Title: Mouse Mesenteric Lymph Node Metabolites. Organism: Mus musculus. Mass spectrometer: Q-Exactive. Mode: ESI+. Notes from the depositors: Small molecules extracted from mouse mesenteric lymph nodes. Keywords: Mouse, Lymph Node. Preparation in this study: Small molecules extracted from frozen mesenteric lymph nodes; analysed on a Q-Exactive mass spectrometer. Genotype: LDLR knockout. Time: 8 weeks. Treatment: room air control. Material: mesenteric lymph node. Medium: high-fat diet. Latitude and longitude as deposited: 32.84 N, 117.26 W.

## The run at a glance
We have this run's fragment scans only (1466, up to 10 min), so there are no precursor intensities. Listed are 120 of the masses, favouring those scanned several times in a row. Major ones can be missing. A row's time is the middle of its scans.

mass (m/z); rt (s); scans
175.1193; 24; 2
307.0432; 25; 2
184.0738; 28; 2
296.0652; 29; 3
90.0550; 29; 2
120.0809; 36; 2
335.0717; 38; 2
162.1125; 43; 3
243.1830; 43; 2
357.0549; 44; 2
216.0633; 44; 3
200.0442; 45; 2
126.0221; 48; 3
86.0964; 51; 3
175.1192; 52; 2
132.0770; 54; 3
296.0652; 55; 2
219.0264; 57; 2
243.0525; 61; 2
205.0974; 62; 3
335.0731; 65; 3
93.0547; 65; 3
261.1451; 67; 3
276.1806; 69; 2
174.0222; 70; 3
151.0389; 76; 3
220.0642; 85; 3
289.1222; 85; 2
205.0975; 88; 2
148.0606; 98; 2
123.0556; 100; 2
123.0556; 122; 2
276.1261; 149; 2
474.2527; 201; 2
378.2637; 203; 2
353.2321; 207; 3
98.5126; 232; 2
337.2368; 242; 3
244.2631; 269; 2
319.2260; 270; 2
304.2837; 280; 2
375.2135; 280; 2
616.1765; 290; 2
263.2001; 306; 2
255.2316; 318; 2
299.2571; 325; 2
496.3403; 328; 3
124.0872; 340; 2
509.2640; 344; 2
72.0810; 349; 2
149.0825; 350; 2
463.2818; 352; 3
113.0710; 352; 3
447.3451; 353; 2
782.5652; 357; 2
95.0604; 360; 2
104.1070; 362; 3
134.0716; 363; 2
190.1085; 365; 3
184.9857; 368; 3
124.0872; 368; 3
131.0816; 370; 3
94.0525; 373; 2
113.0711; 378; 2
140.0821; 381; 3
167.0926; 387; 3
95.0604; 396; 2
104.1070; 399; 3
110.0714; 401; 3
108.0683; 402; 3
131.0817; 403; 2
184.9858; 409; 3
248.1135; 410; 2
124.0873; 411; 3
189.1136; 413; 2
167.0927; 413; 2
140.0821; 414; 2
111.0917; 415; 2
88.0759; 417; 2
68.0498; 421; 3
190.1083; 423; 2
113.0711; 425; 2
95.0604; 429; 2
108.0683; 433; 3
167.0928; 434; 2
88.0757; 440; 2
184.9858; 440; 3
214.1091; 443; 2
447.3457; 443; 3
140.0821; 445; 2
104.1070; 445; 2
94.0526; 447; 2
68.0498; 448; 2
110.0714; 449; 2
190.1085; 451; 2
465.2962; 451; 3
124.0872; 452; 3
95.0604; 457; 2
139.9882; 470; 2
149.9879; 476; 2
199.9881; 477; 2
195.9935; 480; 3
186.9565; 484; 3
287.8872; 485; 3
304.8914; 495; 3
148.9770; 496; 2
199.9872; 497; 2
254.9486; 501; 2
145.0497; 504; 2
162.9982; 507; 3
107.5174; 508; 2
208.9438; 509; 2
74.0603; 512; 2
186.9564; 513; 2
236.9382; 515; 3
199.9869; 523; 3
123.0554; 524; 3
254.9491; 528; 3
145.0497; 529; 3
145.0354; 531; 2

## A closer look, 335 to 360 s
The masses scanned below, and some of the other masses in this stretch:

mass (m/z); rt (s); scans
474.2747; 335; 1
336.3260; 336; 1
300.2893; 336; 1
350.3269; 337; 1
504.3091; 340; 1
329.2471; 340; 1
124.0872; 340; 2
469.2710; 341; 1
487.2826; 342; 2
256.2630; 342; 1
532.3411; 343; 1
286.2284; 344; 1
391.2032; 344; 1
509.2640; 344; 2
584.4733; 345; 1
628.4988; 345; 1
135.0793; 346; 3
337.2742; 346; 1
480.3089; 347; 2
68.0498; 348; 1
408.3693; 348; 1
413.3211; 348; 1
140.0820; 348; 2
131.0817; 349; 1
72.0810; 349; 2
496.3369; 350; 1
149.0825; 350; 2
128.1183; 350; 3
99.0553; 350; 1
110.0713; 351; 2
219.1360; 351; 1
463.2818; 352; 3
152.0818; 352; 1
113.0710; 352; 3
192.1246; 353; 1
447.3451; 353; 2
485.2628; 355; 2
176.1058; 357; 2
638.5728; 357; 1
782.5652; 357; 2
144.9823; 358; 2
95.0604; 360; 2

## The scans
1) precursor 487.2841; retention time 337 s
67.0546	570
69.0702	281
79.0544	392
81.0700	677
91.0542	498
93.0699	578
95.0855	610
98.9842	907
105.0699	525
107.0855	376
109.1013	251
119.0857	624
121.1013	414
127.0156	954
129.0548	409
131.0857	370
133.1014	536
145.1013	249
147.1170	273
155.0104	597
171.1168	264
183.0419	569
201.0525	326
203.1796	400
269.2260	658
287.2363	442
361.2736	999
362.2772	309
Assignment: Likely formula C25H43O7P ([M+H]+, ion C25H44O7P+). Confidence 0.99. Likely class: Glycerophospholipids.
Peak formulas, by exact mass:
- 361.2736 C23H37O3+ (loss of C2H7O4P)
- 287.2363 C20H31O+
- 269.2260 C20H29+
- 203.1796 C15H23+
- 201.0525 C5H14O6P+
- 183.0419 C5H12O5P+
- 171.1168 C13H15+
- 155.0104 C3H8O5P+
- 147.1170 C11H15+
- 145.1013 C11H13+
- 133.1014 C10H13+
- 131.0857 C10H11+
- 129.0548 C6H9O3+
- 127.0156 C2H8O4P+
- 121.1013 C9H13+
- 119.0857 C9H11+
- 109.1013 C8H13+
- 107.0855 C8H11+
- 105.0699 C8H9+
- 98.9842 H4O4P+
- 95.0855 C7H11+
- 93.0699 C7H9+
- 91.0542 C7H7+
- 81.0700 C6H9+
- 79.0544 C6H7+
- 69.0702 C5H9+
- 67.0546 C5H7+
Structure candidates for C25H43O7P [M+H]+, most likely first:
- 17% CCCCCC=CCC=CCC=CCC=CCCCC(=O)OCC(O)COP(=O)(O)OCC (in silico)
- 4% CCCCCC=CCC=CCC=CCC=CCCCC(=O)OC(CO)COP(=O)(O)OCC (in silico)
- 79% other

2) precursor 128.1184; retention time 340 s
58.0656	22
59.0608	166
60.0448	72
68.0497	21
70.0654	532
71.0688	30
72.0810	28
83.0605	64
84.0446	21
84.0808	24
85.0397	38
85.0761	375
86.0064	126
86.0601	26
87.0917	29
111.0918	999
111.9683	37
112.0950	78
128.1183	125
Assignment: The ion is C6H14N3+. Confidence 1.00.
Peak formulas, by exact mass:
- 128.1183 precursor
- 111.0918 C6H11N2+ (loss of NH3)
- 85.0761 C4H9N2+ (loss of C2H5N)
- 83.0605 C4H7N2+ (loss of C2H7N)
- 70.0654 C4H8N+ (loss of C2H6N2)
- 59.0608 C2H7N2+ (loss of C4H7N)
Structure candidates for C6H13N3 [M+H]+, most likely first:
- 10% 2-(2-methyl-4,5-dihydroimidazol-1-yl)ethanamine, CC1=NCCN1CCN
- 90% other

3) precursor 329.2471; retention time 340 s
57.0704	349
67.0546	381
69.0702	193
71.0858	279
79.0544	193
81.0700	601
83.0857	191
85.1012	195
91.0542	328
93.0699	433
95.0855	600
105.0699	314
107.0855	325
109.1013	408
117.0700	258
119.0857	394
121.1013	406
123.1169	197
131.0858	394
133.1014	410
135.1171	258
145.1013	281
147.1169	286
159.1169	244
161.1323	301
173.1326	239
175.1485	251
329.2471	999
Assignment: The ion is C22H33O2+. Confidence 1.00.
Peak formulas, by exact mass:
- 329.2471 precursor
- 175.1485 C13H19+ (loss of C9H14O2)
- 173.1326 C13H17+ (loss of C9H16O2)
- 161.1323 C12H17+ (loss of C10H16O2)
- 159.1169 C12H15+ (loss of C10H18O2)
- 147.1169 C11H15+ (loss of C11H18O2)
- 145.1013 C11H13+ (loss of C11H20O2)
- 135.1171 C10H15+ (loss of C12H18O2)
- 133.1014 C10H13+ (loss of C12H20O2)
- 131.0858 C10H11+ (loss of C12H22O2)
- 123.1169 C9H15+
- 121.1013 C9H13+
- 119.0857 C9H11+
- 117.0700 C9H9+
- 109.1013 C8H13+
- 107.0855 C8H11+
- 105.0699 C8H9+
- 95.0855 C7H11+
- 93.0699 C7H9+
- 91.0542 C7H7+
- 85.1012 C6H13+
- 83.0857 C6H11+
- 81.0700 C6H9+
- 79.0544 C6H7+
- 71.0858 C5H11+
- 69.0702 C5H9+
- 67.0546 C5H7+
- 57.0704 C4H9+

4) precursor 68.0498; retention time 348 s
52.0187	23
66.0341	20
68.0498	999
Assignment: Likely formula C4H5N ([M+H]+, ion C4H6N+). Confidence 0.91.
Peak formulas, by exact mass:
- 68.0498 precursor
- 52.0187 C3H2N+ (loss of CH4)
Structure candidates for C4H5N [M+H]+, most likely first:
- 24% Pyrrole, c1cc[nH]c1
- 76% other

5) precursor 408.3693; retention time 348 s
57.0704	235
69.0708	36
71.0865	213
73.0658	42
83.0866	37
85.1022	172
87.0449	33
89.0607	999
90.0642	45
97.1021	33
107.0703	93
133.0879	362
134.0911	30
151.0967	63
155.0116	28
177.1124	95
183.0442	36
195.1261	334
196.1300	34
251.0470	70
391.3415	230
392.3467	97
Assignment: [M+NH4]+ of C22H46O5; a weak lead is 2-[2-[2-(2-tetradecoxyethoxy)ethoxy]ethoxy]ethanol, CCCCCCCCCCCCCCOCCOCCOCCOCCO or something close to it. Confidence 0.69. Likely class: Organooxygen compounds.
Peak formulas, by exact mass:
- 391.3415 C22H47O5+ (loss of NH3)
- 151.0967 C6H15O4+
- 107.0703 C4H11O3+
- 85.1022 C6H13+
- 73.0658 C4H9O+
- 71.0865 C5H11+
- 57.0704 C4H9+

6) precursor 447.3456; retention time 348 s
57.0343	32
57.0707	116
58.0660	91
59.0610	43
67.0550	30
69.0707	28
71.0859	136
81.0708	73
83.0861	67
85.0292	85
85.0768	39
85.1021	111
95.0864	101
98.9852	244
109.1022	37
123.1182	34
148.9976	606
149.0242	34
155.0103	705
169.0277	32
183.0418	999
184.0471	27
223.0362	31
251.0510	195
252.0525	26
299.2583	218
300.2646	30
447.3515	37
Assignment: Best ion formula, uncertain: C28H47O4+. This scan alone may not settle the call. Some main peaks are unassigned, so the spectrum may be mixed.

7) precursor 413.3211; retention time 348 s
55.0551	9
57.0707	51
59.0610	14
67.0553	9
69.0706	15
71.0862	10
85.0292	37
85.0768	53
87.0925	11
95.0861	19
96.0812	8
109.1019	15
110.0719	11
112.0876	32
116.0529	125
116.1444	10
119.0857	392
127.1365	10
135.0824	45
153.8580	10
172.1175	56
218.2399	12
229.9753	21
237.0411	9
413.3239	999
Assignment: [M+Na]+ of C22H46O5; a weak lead is 2-[2-[2-(2-tetradecoxyethoxy)ethoxy]ethoxy]ethanol, CCCCCCCCCCCCCCOCCOCCOCCOCCO or something close to it. This ion alone may not settle the call. Confidence 0.53.
Peak formulas, by exact mass:
- 413.3239 precursor
- 119.0857 C9H11+
- 95.0861 C7H11+
- 85.0292 C4H5O2+
- 57.0707 C4H9+

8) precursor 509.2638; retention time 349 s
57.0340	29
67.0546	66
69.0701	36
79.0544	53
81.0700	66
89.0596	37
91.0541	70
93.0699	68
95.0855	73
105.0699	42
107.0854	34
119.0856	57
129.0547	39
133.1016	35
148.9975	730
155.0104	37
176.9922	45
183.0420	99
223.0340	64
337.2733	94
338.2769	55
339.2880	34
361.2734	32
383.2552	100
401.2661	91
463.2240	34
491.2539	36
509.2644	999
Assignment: This mass peaks at the same time as that of scan 1, and the two masses fit one molecule, C25H43O7P, as [M+H]+ there and [M+Na]+ here. That would make the ion C25H43NaO7P+.
Peak formulas, by exact mass:
- 509.2644 precursor
- 491.2539 C25H41NaO6P+ (loss of H2O)
- 463.2240 C23H37NaO6P+ (loss of C2H6O)
- 223.0340 C5H13NaO6P+
- 176.9922 C3H7NaO5P+
- 148.9975 C2H7NaO4P+
- 133.1016 C10H13+
- 129.0547 C6H9O3+
- 119.0856 C9H11+
- 107.0854 C8H11+
- 105.0699 C8H9+
- 95.0855 C7H11+
- 93.0699 C7H9+
- 91.0541 C7H7+
- 81.0700 C6H9+
- 79.0544 C6H7+
- 69.0701 C5H9+
- 67.0546 C5H7+
Structure candidates for C25H43O7P [M+Na]+, most likely first:
- 16% CCCCCC=CCC=CCC=CCC=CCCCC(=O)OCC(O)COP(=O)(O)OCC (in silico)
- 84% other

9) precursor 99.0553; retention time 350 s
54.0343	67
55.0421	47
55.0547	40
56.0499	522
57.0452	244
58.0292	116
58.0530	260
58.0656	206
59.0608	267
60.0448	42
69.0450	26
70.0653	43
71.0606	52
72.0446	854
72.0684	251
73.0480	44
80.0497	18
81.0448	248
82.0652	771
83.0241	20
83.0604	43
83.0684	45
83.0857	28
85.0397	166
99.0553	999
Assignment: Likely formula C4H6N2O ([M+H]+, ion C4H7N2O+). Confidence 0.90.
Peak formulas, by exact mass:
- 99.0553 precursor
- 85.0397 C3H5N2O+ (loss of CH2)
- 81.0448 C4H5N2+ (loss of H2O)
- 72.0446 C3H6NO+ (loss of HCN)
- 71.0606 C3H7N2+ (loss of CO)
- 60.0448 C2H6NO+ (loss of C2HN)
- 58.0292 C2H4NO+ (loss of C2H3N)
- 57.0452 C2H5N2+ (loss of C2H2O)
- 56.0499 C3H6N+ (loss of HNCO)
- 54.0343 C3H4N+ (loss of CH3NO)

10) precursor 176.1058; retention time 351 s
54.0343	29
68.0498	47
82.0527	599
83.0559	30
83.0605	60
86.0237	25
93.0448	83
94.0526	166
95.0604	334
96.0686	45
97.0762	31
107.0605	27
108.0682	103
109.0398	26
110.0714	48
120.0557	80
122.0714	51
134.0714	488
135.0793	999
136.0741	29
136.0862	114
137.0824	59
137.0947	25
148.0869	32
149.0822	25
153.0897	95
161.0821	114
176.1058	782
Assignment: Best ion formula, uncertain: C9H15NNaO+. This ion alone may not settle the call. Confidence 0.55.
Peak formulas, by exact mass:
- 176.1058 precursor
- 68.0498 C4H6N+ (loss of C5H9NaO)

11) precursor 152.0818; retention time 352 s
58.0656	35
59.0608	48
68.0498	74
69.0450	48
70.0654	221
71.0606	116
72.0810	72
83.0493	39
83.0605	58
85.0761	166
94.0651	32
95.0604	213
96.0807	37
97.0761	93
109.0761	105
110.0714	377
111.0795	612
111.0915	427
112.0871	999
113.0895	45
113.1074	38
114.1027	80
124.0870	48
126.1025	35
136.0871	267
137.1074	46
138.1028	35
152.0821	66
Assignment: Likely formula C7H9N3O ([M+H]+, ion C7H10N3O+). Confidence 0.78.
Peak formulas, by exact mass:
- 152.0821 precursor
- 124.0870 C6H10N3+ (loss of CO)
- 110.0714 C5H8N3+ (loss of C2H2O)
- 109.0761 C6H9N2+ (loss of HNCO)
- 97.0761 C5H9N2+ (loss of C2HNO)
- 95.0604 C5H7N2+ (loss of C2H3NO)
- 85.0761 C4H9N2+ (loss of C3HNO)
- 83.0605 C4H7N2+ (loss of C3H3NO)
- 71.0606 C3H7N2+ (loss of C4H3NO)
- 70.0654 C4H8N+ (loss of C3H2N2O)
- 69.0450 C3H5N2+ (loss of C4H5NO)
- 68.0498 C4H6N+ (loss of C3H4N2O)
- 59.0608 C2H7N2+ (loss of C5H3NO)

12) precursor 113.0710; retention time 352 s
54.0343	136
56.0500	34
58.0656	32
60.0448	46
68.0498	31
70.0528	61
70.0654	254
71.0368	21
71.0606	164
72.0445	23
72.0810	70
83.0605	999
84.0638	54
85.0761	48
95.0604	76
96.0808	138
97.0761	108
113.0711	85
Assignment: Likely formula C5H8N2O ([M+H]+, ion C5H9N2O+). Confidence 0.78.
Peak formulas, by exact mass:
- 113.0711 precursor
- 95.0604 C5H7N2+ (loss of H2O)
- 85.0761 C4H9N2+ (loss of CO)
- 83.0605 C4H7N2+ (loss of CH2O)
- 71.0606 C3H7N2+ (loss of C2H2O)
- 70.0654 C4H8N+ (loss of HNCO)
- 60.0448 C2H6NO+ (loss of C3H3N)
- 54.0343 C3H4N+ (loss of C2H5NO)

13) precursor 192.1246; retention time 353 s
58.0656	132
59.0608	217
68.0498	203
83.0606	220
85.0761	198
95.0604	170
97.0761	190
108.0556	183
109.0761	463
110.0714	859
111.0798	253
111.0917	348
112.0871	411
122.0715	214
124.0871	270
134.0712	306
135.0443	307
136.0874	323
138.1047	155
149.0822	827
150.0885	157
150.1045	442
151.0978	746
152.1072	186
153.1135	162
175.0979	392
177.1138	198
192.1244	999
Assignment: Best ion formula, uncertain: C9H14N5+. Confidence 0.88.
Peak formulas, by exact mass:
- 192.1244 precursor
- 175.0979 C9H11N4+ (loss of NH3)
- 153.1135 C7H13N4+ (loss of C2HN)
- 151.0978 C7H11N4+ (loss of C2H3N)
- 149.0822 C7H9N4+ (loss of C2H5N)
- 136.0874 C7H10N3+ (loss of C2H4N2)
- 134.0712 C7H8N3+ (loss of C2H6N2)
- 124.0871 C6H10N3+ (loss of C3H4N2)
- 122.0715 C6H8N3+ (loss of C3H6N2)
- 112.0871 C5H10N3+ (loss of C4H4N2)
- 111.0917 C6H11N2+ (loss of C3H3N3)
- 110.0714 C5H8N3+ (loss of C4H6N2)
- 109.0761 C6H9N2+ (loss of C3H5N3)
- 108.0556 C5H6N3+ (loss of C4H8N2)
- 97.0761 C5H9N2+ (loss of C4H5N3)
- 95.0604 C5H7N2+ (loss of C4H7N3)
- 85.0761 C4H9N2+ (loss of C5H5N3)
- 83.0606 C4H7N2+ (loss of C5H7N3)
- 68.0498 C4H6N+ (loss of C5H8N4)
- 59.0608 C2H7N2+ (loss of C7H7N3)
- 58.0656 C3H8N+ (loss of C6H6N4)

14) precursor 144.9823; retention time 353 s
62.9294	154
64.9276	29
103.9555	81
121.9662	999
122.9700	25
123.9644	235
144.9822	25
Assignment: Reads as inorganic or metal-containing ion. Confidence 0.80.

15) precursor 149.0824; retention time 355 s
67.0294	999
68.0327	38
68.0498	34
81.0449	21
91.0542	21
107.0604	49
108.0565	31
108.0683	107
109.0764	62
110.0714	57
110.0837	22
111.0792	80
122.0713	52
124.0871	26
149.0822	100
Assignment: Likely formula C7H8N4 ([M+H]+, ion C7H9N4+). Confidence 0.80.
Peak formulas, by exact mass:
- 149.0822 precursor
- 122.0713 C6H8N3+ (loss of HCN)
- 110.0714 C5H8N3+ (loss of C2HN)
- 109.0764 C6H9N2+ (loss of CN2)
- 107.0604 C6H7N2+ (loss of CH2N2)
- 67.0294 C3H3N2+ (loss of C4H6N2)
Structure candidates for C7H8N4 [M+H]+, most likely first:
- 22% (2,6-dimethylpyrimidin-4-yl)cyanamide, Cc1cc(NC#N)nc(C)n1
- 14% (4,6-Dimethylpyrimidin-2-yl)cyanamide, Cc1cc(C)nc(NC#N)n1
- 10% 5,7-dimethyl-[1,2,4]triazolo[1,5-a]pyrimidine, Cc1cc(C)n2ncnc2n1
- 54% other

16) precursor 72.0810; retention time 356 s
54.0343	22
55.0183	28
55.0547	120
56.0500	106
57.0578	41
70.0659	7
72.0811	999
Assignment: Likely formula C4H9N ([M+H]+, ion C4H10N+). Confidence 0.91.
Peak formulas, by exact mass:
- 72.0811 precursor
- 56.0500 C3H6N+ (loss of CH4)
- 55.0547 C4H7+ (loss of NH3)
Structure candidates for C4H9N [M+H]+, most likely first:
- 26% Pyrrolidine, C1CCNC1
- 8% 3-Buten-1-amine, C=CCCN
- 3% cyclopropyl(methanidyl)azanium, [CH2-][NH2+]C1CC1
- 63% other

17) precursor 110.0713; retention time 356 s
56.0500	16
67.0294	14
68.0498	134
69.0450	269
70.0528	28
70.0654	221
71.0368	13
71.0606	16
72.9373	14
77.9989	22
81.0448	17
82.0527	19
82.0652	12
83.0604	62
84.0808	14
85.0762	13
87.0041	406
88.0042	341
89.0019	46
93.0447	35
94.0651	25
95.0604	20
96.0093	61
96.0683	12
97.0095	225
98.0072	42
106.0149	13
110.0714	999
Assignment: The ion is C5H8N3+. This scan alone may not settle the call.

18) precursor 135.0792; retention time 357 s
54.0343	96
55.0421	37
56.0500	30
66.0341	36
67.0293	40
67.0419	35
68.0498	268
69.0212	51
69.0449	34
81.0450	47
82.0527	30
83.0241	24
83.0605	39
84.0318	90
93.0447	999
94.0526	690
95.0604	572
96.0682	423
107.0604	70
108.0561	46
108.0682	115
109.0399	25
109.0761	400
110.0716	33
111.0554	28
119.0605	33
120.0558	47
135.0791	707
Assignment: Losses from the precursor: HCN to 108.0682. Small ions: 95.0604 C5H7N2+, 68.0498 C4H6N+.

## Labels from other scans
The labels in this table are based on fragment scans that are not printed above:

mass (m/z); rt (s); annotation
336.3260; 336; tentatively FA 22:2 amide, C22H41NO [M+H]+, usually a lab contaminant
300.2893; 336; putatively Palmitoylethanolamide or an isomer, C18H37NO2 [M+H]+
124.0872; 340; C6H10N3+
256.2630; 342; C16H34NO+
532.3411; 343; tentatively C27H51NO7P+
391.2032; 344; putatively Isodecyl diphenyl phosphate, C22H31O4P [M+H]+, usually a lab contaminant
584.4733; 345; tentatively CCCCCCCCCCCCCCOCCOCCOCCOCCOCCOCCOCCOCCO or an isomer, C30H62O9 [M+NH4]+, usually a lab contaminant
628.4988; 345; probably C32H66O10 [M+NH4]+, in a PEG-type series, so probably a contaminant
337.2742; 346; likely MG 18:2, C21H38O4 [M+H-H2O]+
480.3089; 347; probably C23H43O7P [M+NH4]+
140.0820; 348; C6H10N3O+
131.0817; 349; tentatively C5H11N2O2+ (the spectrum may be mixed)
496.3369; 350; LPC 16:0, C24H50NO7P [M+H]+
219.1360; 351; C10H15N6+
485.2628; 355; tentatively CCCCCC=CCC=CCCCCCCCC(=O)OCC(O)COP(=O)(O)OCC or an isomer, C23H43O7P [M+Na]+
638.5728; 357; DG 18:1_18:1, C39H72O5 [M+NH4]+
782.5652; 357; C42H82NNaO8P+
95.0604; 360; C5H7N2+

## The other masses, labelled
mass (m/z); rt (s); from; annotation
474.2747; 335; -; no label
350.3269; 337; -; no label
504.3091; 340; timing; probably [M+NH4]+ of the molecule that gives 487.2826 (C25H43O7P)
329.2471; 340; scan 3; C22H33O2+
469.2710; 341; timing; probably [M+H-H2O]+ of the molecule that gives 487.2826 (C25H43O7P)
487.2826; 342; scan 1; probably C25H43O7P [M+H]+
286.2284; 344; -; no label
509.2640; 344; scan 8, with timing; probably [M+Na]+ of the molecule that gives 487.2826 (C25H43O7P)
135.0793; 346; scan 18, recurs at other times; no label (perhaps background, or a peak's tail)
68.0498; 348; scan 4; probably C4H5N [M+H]+
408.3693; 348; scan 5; tentatively 2-[2-[2-(2-tetradecoxyethoxy)ethoxy]ethoxy]ethanol or an isomer, C22H46O5 [M+NH4]+, usually a lab contaminant
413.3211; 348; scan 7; tentatively 2-[2-[2-(2-tetradecoxyethoxy)ethoxy]ethoxy]ethanol or an isomer, C22H46O5 [M+Na]+, usually a lab contaminant
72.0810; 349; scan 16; probably C4H9N [M+H]+
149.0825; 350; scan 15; probably C7H8N4 [M+H]+
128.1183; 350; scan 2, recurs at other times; C6H14N3+ (perhaps background, or a peak's tail)
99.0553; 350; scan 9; probably C4H6N2O [M+H]+
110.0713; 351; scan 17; probably C5H8N3+
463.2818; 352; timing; probably [M+H]+ of the molecule that gives 485.2628 (tentatively CCCCCC=CCC=CCCCCCCCC(=O)OCC(O)COP(=O)(O)OCC or an isomer)
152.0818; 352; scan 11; probably C7H9N3O [M+H]+
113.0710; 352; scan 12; probably C5H8N2O [M+H]+
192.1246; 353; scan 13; tentatively C9H14N5+
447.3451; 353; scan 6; tentatively C28H47O4+ (the spectrum may be mixed)
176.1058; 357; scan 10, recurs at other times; tentatively C9H15NNaO+ (perhaps background, or a peak's tail)
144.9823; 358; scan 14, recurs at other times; probably an inorganic or metal-containing ion (perhaps background, or a peak's tail)

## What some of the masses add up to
- At 342 s, 4 masses probably come from one molecule, C25H43O7P: 487.2826 [M+H]+, 509.2640 [M+Na]+, 504.3091 [M+NH4]+ and 469.2710 [M+H-H2O]+.
- At 355 s, 2 masses probably come from one molecule, tentatively CCCCCC=CCC=CCCCCCCCC(=O)OCC(O)COP(=O)(O)OCC or an isomer (C23H43O7P): 485.2628 [M+Na]+ and 463.2818 [M+H]+.